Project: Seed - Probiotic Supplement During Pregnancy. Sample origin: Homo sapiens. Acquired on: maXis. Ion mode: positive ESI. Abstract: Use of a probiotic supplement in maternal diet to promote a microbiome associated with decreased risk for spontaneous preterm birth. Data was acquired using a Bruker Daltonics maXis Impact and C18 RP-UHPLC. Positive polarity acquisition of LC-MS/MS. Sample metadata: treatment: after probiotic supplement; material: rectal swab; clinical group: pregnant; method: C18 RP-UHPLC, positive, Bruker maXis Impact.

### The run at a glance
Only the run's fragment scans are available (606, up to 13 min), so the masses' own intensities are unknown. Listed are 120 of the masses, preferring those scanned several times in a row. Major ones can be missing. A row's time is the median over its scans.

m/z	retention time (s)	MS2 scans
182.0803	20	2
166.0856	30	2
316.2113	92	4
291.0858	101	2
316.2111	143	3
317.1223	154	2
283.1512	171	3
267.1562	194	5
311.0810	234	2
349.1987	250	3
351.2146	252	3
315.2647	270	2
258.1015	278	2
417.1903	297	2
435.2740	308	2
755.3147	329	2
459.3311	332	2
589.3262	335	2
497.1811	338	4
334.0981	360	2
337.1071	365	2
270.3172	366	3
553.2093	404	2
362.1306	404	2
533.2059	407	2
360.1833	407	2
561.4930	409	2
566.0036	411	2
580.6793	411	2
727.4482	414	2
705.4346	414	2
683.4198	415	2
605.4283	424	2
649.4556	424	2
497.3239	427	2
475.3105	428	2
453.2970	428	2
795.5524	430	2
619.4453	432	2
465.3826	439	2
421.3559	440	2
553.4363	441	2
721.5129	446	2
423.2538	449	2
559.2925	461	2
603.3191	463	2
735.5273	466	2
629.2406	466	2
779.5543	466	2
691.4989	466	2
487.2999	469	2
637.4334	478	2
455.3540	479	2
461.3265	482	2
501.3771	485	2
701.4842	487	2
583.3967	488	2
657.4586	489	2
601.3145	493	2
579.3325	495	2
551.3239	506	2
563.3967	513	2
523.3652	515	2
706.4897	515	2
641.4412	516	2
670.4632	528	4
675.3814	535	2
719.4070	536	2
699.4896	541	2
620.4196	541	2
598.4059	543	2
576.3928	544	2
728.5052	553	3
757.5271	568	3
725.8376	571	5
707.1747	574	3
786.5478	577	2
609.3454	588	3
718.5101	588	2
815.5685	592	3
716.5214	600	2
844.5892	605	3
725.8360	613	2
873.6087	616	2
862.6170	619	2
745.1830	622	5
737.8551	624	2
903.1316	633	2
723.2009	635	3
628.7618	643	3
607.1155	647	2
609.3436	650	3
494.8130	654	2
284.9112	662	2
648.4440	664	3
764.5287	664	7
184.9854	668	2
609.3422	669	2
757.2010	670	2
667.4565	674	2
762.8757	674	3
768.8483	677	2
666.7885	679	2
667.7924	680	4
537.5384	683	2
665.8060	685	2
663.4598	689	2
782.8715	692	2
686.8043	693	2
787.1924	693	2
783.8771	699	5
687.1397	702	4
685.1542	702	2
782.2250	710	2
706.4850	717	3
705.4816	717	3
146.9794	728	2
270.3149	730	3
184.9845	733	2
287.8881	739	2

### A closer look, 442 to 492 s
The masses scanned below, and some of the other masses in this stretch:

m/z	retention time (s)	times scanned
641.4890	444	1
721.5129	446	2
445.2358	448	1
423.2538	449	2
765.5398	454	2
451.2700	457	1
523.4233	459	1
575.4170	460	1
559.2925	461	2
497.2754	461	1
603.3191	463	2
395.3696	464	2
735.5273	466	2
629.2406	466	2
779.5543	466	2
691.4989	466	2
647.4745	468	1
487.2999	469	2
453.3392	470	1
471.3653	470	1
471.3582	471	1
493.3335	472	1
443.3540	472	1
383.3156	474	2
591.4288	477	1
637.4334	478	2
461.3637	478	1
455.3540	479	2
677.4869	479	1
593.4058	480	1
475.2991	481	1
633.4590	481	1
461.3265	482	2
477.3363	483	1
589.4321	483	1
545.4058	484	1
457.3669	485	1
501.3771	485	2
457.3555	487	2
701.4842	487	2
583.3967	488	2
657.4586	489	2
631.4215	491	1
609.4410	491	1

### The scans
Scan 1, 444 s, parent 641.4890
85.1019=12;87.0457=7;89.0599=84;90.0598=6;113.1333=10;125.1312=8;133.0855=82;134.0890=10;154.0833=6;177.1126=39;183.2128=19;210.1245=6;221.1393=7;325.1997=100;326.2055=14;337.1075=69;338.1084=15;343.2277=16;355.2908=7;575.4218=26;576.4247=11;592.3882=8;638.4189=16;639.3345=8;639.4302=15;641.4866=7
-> Ion C33H69O11+, likely [M+H]+ of C33H68O11; structure open. (p = 0.84). Class: Organooxygen compounds. This scan alone may not settle the call.
Candidates for C33H68O11 [M+H]+, with the chance of each:
- C13-Alcohol-10-ethoxylate, CCCCCCCCCCCCCOCCOCCOCCOCCOCCOCCOCCOCCOCCOCCO (0.27)
- other (0.73)

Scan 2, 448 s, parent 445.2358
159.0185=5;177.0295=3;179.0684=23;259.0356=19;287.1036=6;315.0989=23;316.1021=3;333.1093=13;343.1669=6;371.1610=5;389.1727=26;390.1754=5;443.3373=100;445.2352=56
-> Mass differences fit C4H8 to 389.1727. Tentative composition C20H39NaO7P+. This scan alone may not settle the call. (p = 0.74).
Candidates for C20H39O7P [M+Na]+, with the chance of each:
- dibutyl 2-dibutoxyphosphorylbutanedioate, CCCCOC(=O)CC(C(=O)OCCCC)P(=O)(OCCCC)OCCCC (0.34)
- CC(C)COC(=O)CC(C(=O)OCC(C)C)P(=O)(OCC(C)C)OCC(C)C (in silico) (0.04)
- other (0.62)

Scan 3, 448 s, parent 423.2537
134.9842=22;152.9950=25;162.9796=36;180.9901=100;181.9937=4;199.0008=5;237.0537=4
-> Assigned ions: 180.9901 C4H6O6P+, 162.9796 C4H4O5P+, 152.9950 C3H6O5P+, 134.9842 C3H4O4P+. [M+H]+ of C20H39O7P; best candidate, uncertain: dibutyl 2-dibutoxyphosphorylbutanedioate, CCCCOC(=O)CC(C(=O)OCCCC)P(=O)(OCCCC)OCCCC. (p = 0.64). Class: Organic phosphonic acids and derivatives.
Candidates for C20H39O7P [M+H]+, with the chance of each:
- dibutyl 2-dibutoxyphosphorylbutanedioate, CCCCOC(=O)CC(C(=O)OCCCC)P(=O)(OCCCC)OCCCC (0.64)
- other (0.36)

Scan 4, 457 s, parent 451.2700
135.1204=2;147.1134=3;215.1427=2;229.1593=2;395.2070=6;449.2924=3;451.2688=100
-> Mass differences fit C4H8 to 395.2070. [M+H]+ of C25H38O7; best candidate, uncertain: Laserpitin, CC=C(C)C(=O)OC1CC(C)(O)C(=O)C(OC(=O)C(C)=CC)C2(C)CCC(O)(C(C)C)C12. This scan alone may not settle the call. (p = 0.64).
Candidates for C25H38O7 [M+H]+, with the chance of each:
- Laserpitin, CC=C(C)C(=O)OC1CC(C)(O)C(=O)C(OC(=O)C(C)=CC)C2(C)CCC(O)(C(C)C)C12 (0.64)
- other (0.36)

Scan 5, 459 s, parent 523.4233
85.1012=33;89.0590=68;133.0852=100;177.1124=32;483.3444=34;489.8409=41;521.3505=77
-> Ion C28H59O8+, likely [M+H]+ of C28H58O8; structure open. (p = 0.78). Class: Organooxygen compounds. This scan alone may not settle the call.
Candidates for C28H58O8 [M+H]+, with the chance of each:
- CCCCCCCCCCCCCCOCCOCCOCCOCCOCCOCCOCCO (0.36)
- other (0.64)

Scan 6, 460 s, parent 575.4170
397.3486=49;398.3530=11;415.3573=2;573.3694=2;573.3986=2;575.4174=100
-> Tentative composition C29H60NaO9+. Another ion of the same compound would help confirm this. (p = 0.63)

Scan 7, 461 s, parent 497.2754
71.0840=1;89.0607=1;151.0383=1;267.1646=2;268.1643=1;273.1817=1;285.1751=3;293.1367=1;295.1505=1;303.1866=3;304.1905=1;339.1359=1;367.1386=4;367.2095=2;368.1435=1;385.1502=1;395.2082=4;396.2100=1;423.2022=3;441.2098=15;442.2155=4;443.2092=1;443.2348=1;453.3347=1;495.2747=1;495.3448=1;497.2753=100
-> Mass differences fit C4H8 to 441.2098. The ion is C28H43NaO4P+. Another ion of the same compound would help confirm this.

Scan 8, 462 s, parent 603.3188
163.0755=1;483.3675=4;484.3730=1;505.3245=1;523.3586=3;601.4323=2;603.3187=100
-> Tentative composition C28H51NaO10P+. What was isolated is the M+2 isotope of that ion.

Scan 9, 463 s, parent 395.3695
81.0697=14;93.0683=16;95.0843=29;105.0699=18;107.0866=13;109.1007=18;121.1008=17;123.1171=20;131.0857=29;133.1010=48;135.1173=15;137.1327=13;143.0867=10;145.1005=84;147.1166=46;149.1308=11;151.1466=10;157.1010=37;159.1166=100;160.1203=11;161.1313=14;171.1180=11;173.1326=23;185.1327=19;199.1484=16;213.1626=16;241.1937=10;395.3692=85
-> Peaks explained: 159.1166 C12H15+, 147.1166 C11H15+, 145.1005 C11H13+, 133.1010 C10H13+. Tentative composition C29H47+. (p = 0.88).
Candidates, with the chance of each:
- Ikshusterol, CCC(CCC(C)C1CCC2C3C(O)C=C4CC(O)CCC4(C)C3CCC12C)C(C)C as [M+H-2H2O]+ (0.19)
- Stigmast-4-ene-3,6-diol, CCC(CCC(C)C1CCC2C3CC(O)C4=CC(O)CCC4(C)C3CCC12C)C(C)C as [M+H-2H2O]+ (0.04)
- CCC(CCC(C)C1CCC2C3C=CC4=CC=CCC4(C)C3CCC12C)C(C)C as [M+H]+ (0.04)
- other (0.73)

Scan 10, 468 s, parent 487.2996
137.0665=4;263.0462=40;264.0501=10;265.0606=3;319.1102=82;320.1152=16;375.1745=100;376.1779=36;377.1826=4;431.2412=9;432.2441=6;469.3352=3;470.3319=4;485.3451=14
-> Assigned product ions: 375.1745 C21H28O4P+, 319.1102 C17H20O4P+. [M+H]+ of C29H43O4P; best candidate, uncertain: CC(C)(C)c1cc2c(c(C(C)(C)C)c1)OP(=O)(O)Oc1c(cc(C(C)(C)C)cc1C(C)(C)C)C2. (p = 0.57).
Candidates for C29H43O4P [M+H]+, with the chance of each:
- CC(C)(C)c1cc2c(c(C(C)(C)C)c1)OP(=O)(O)Oc1c(cc(C(C)(C)C)cc1C(C)(C)C)C2 (0.57)
- other (0.43)

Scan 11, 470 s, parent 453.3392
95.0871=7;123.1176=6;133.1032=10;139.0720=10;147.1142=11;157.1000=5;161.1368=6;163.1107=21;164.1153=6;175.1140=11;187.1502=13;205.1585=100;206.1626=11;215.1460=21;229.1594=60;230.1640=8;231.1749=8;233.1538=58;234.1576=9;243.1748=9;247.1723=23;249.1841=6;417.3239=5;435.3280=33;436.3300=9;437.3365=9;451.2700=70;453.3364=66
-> The ion is C30H45O3+. (p = 0.94)

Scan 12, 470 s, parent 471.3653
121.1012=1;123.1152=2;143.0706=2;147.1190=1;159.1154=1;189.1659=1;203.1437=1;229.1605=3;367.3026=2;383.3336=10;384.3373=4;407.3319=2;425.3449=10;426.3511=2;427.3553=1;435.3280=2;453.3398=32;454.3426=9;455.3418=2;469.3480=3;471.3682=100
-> Ranked ion formulas (unconfirmed): C28H47N4O2+, score 0.14.

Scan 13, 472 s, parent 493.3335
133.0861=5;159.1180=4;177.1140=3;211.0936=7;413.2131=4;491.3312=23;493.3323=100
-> Tentative composition C30H46NaO4+. Another ion of the same compound would help confirm this.

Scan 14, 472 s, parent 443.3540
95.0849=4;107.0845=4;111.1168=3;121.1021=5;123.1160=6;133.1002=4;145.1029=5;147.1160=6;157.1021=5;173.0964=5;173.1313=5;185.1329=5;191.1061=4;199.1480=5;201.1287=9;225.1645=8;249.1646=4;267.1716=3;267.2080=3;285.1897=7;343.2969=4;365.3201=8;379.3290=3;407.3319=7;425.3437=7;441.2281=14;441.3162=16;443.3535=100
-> Mass differences fit H2O to 425.3437, 2 H2O to 407.3319. Assigned ions: 365.3201 C27H41+, 201.1287 C14H17O+. Tentative composition C29H47O3+. (p = 0.79)

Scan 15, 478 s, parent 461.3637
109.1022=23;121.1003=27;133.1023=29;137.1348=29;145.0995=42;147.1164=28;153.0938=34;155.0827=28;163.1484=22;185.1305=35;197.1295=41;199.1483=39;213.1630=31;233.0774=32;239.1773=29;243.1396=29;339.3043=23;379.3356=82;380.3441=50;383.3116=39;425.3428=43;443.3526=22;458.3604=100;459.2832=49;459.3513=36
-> Mass differences fit H2O to 443.3526, 2 H2O to 425.3428. Assigned ions: 425.3428 C29H45O2+, 379.3356 C28H43+, 213.1630 C16H21+, 199.1483 C15H19+. Tentative composition C29H49O4+. (p = 0.83)

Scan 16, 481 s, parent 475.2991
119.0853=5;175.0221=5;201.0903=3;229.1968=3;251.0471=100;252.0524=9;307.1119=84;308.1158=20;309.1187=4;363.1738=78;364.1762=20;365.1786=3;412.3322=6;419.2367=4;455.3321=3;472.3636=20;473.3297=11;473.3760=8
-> Peaks explained: 419.2367 C24H36O4P+, 363.1738 C20H28O4P+, 307.1119 C16H20O4P+, 119.0853 C9H11+. Ion C28H44O4P+, likely [M+H]+ of C28H43O4P; structure open. (p = 0.88)

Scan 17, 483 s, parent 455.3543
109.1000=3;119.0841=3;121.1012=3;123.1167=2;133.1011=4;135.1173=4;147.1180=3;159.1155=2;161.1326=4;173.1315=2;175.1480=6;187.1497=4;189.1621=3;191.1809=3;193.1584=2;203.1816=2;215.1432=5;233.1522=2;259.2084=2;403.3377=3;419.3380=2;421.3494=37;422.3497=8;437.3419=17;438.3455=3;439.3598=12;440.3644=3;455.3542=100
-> Mass differences fit H2O to 437.3419. Peaks explained: 437.3419 C30H45O2+, 215.1432 C15H19O+, 187.1497 C14H19+, 175.1480 C13H19+, 161.1326 C12H17+, 135.1173 C10H15+. The ion is C30H47O3+.

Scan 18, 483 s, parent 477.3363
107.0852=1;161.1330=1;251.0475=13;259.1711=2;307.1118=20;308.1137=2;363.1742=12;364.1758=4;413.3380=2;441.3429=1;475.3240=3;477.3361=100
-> The ion is C30H46NaO3+. Another ion of the same compound would help confirm this.

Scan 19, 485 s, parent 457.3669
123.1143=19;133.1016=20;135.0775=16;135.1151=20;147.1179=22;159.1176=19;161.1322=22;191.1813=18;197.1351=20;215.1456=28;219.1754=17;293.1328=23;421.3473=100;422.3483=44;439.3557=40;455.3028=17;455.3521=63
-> Mass differences fit H2O to 439.3557, 2 H2O to 421.3473. Fragments: 439.3557 C30H47O2+, 421.3473 C30H45O+, 215.1456 C15H19O+, 147.1179 C11H15+. Tentative composition C30H49O3+. (p = 0.87)

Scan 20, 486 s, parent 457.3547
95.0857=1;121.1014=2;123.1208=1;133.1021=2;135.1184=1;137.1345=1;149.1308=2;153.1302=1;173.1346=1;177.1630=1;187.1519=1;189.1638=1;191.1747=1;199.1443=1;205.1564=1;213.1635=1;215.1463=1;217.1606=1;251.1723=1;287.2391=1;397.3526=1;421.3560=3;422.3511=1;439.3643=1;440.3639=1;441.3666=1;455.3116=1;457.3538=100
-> Tentative composition C30H47O3+. What was isolated is the M+2 isotope of that ion.

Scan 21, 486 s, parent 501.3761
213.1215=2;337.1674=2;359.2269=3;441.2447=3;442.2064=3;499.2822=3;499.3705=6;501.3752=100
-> Tentative composition C28H53O7+. Another ion of the same compound would help confirm this.

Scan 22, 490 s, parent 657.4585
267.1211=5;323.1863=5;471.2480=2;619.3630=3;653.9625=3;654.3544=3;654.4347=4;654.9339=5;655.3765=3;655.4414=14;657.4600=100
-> Ranked ion formulas (unconfirmed): C36H65O10+, score 0.08.

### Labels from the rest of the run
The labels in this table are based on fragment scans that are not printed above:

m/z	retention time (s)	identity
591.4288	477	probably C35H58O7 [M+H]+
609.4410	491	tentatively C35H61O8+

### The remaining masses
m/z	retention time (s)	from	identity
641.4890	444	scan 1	probably C33H68O11 [M+H]+
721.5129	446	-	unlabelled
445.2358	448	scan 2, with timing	probably [M+Na]+ of the molecule that gives 423.2538 (tentatively dibutyl 2-dibutoxyphosphorylbutanedioate), usually a lab contaminant
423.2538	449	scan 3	tentatively dibutyl 2-dibutoxyphosphorylbutanedioate, C20H39O7P [M+H]+, usually a lab contaminant
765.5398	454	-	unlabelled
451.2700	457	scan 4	tentatively Laserpitin, C25H38O7 [M+H]+
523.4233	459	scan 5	probably C28H58O8 [M+H]+
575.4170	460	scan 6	tentatively C29H60NaO9+
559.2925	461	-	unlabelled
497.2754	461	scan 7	probably C28H43NaO4P+
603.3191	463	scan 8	perhaps an isotope peak of C28H51NaO10P+
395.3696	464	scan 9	tentatively C29H47+
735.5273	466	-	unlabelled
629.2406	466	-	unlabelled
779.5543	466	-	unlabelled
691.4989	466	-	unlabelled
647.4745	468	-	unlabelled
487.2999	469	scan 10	tentatively CC(C)(C)c1cc2c(c(C(C)(C)C)c1)OP(=O)(O)Oc1c(cc(C(C)(C)C)cc1C(C)(C)C)C2, C29H43O4P [M+H]+, usually a lab contaminant
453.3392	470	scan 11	C30H45O3+
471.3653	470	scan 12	unlabelled
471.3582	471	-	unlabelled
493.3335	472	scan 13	tentatively C30H46NaO4+
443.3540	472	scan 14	tentatively C29H47O3+
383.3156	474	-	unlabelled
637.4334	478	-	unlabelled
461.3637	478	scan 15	tentatively C29H49O4+
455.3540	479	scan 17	probably C30H47O3+
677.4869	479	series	likely an ethoxylated polymer, in a series 44.026 Da apart in neutral mass
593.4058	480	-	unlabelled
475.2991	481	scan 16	probably C28H43O4P [M+H]+
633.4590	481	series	likely an ethoxylated polymer, in a series 44.026 Da apart in neutral mass
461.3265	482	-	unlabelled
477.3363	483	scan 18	probably C30H46NaO3+
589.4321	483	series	likely an ethoxylated polymer, in a series 44.026 Da apart in neutral mass
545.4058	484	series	likely an ethoxylated polymer, in a series 44.026 Da apart in neutral mass
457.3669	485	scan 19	tentatively C30H49O3+
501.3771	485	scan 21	tentatively C28H53O7+, in a PEG-type series, so probably a contaminant
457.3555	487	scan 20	perhaps an isotope peak of C30H47O3+
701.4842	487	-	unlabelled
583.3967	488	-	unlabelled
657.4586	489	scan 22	unlabelled
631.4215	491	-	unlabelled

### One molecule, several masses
- At 449 s, 2 masses probably come from one molecule, tentatively dibutyl 2-dibutoxyphosphorylbutanedioate (C20H39O7P), usually a lab contaminant: 423.2538 [M+H]+ and 445.2358 [M+Na]+.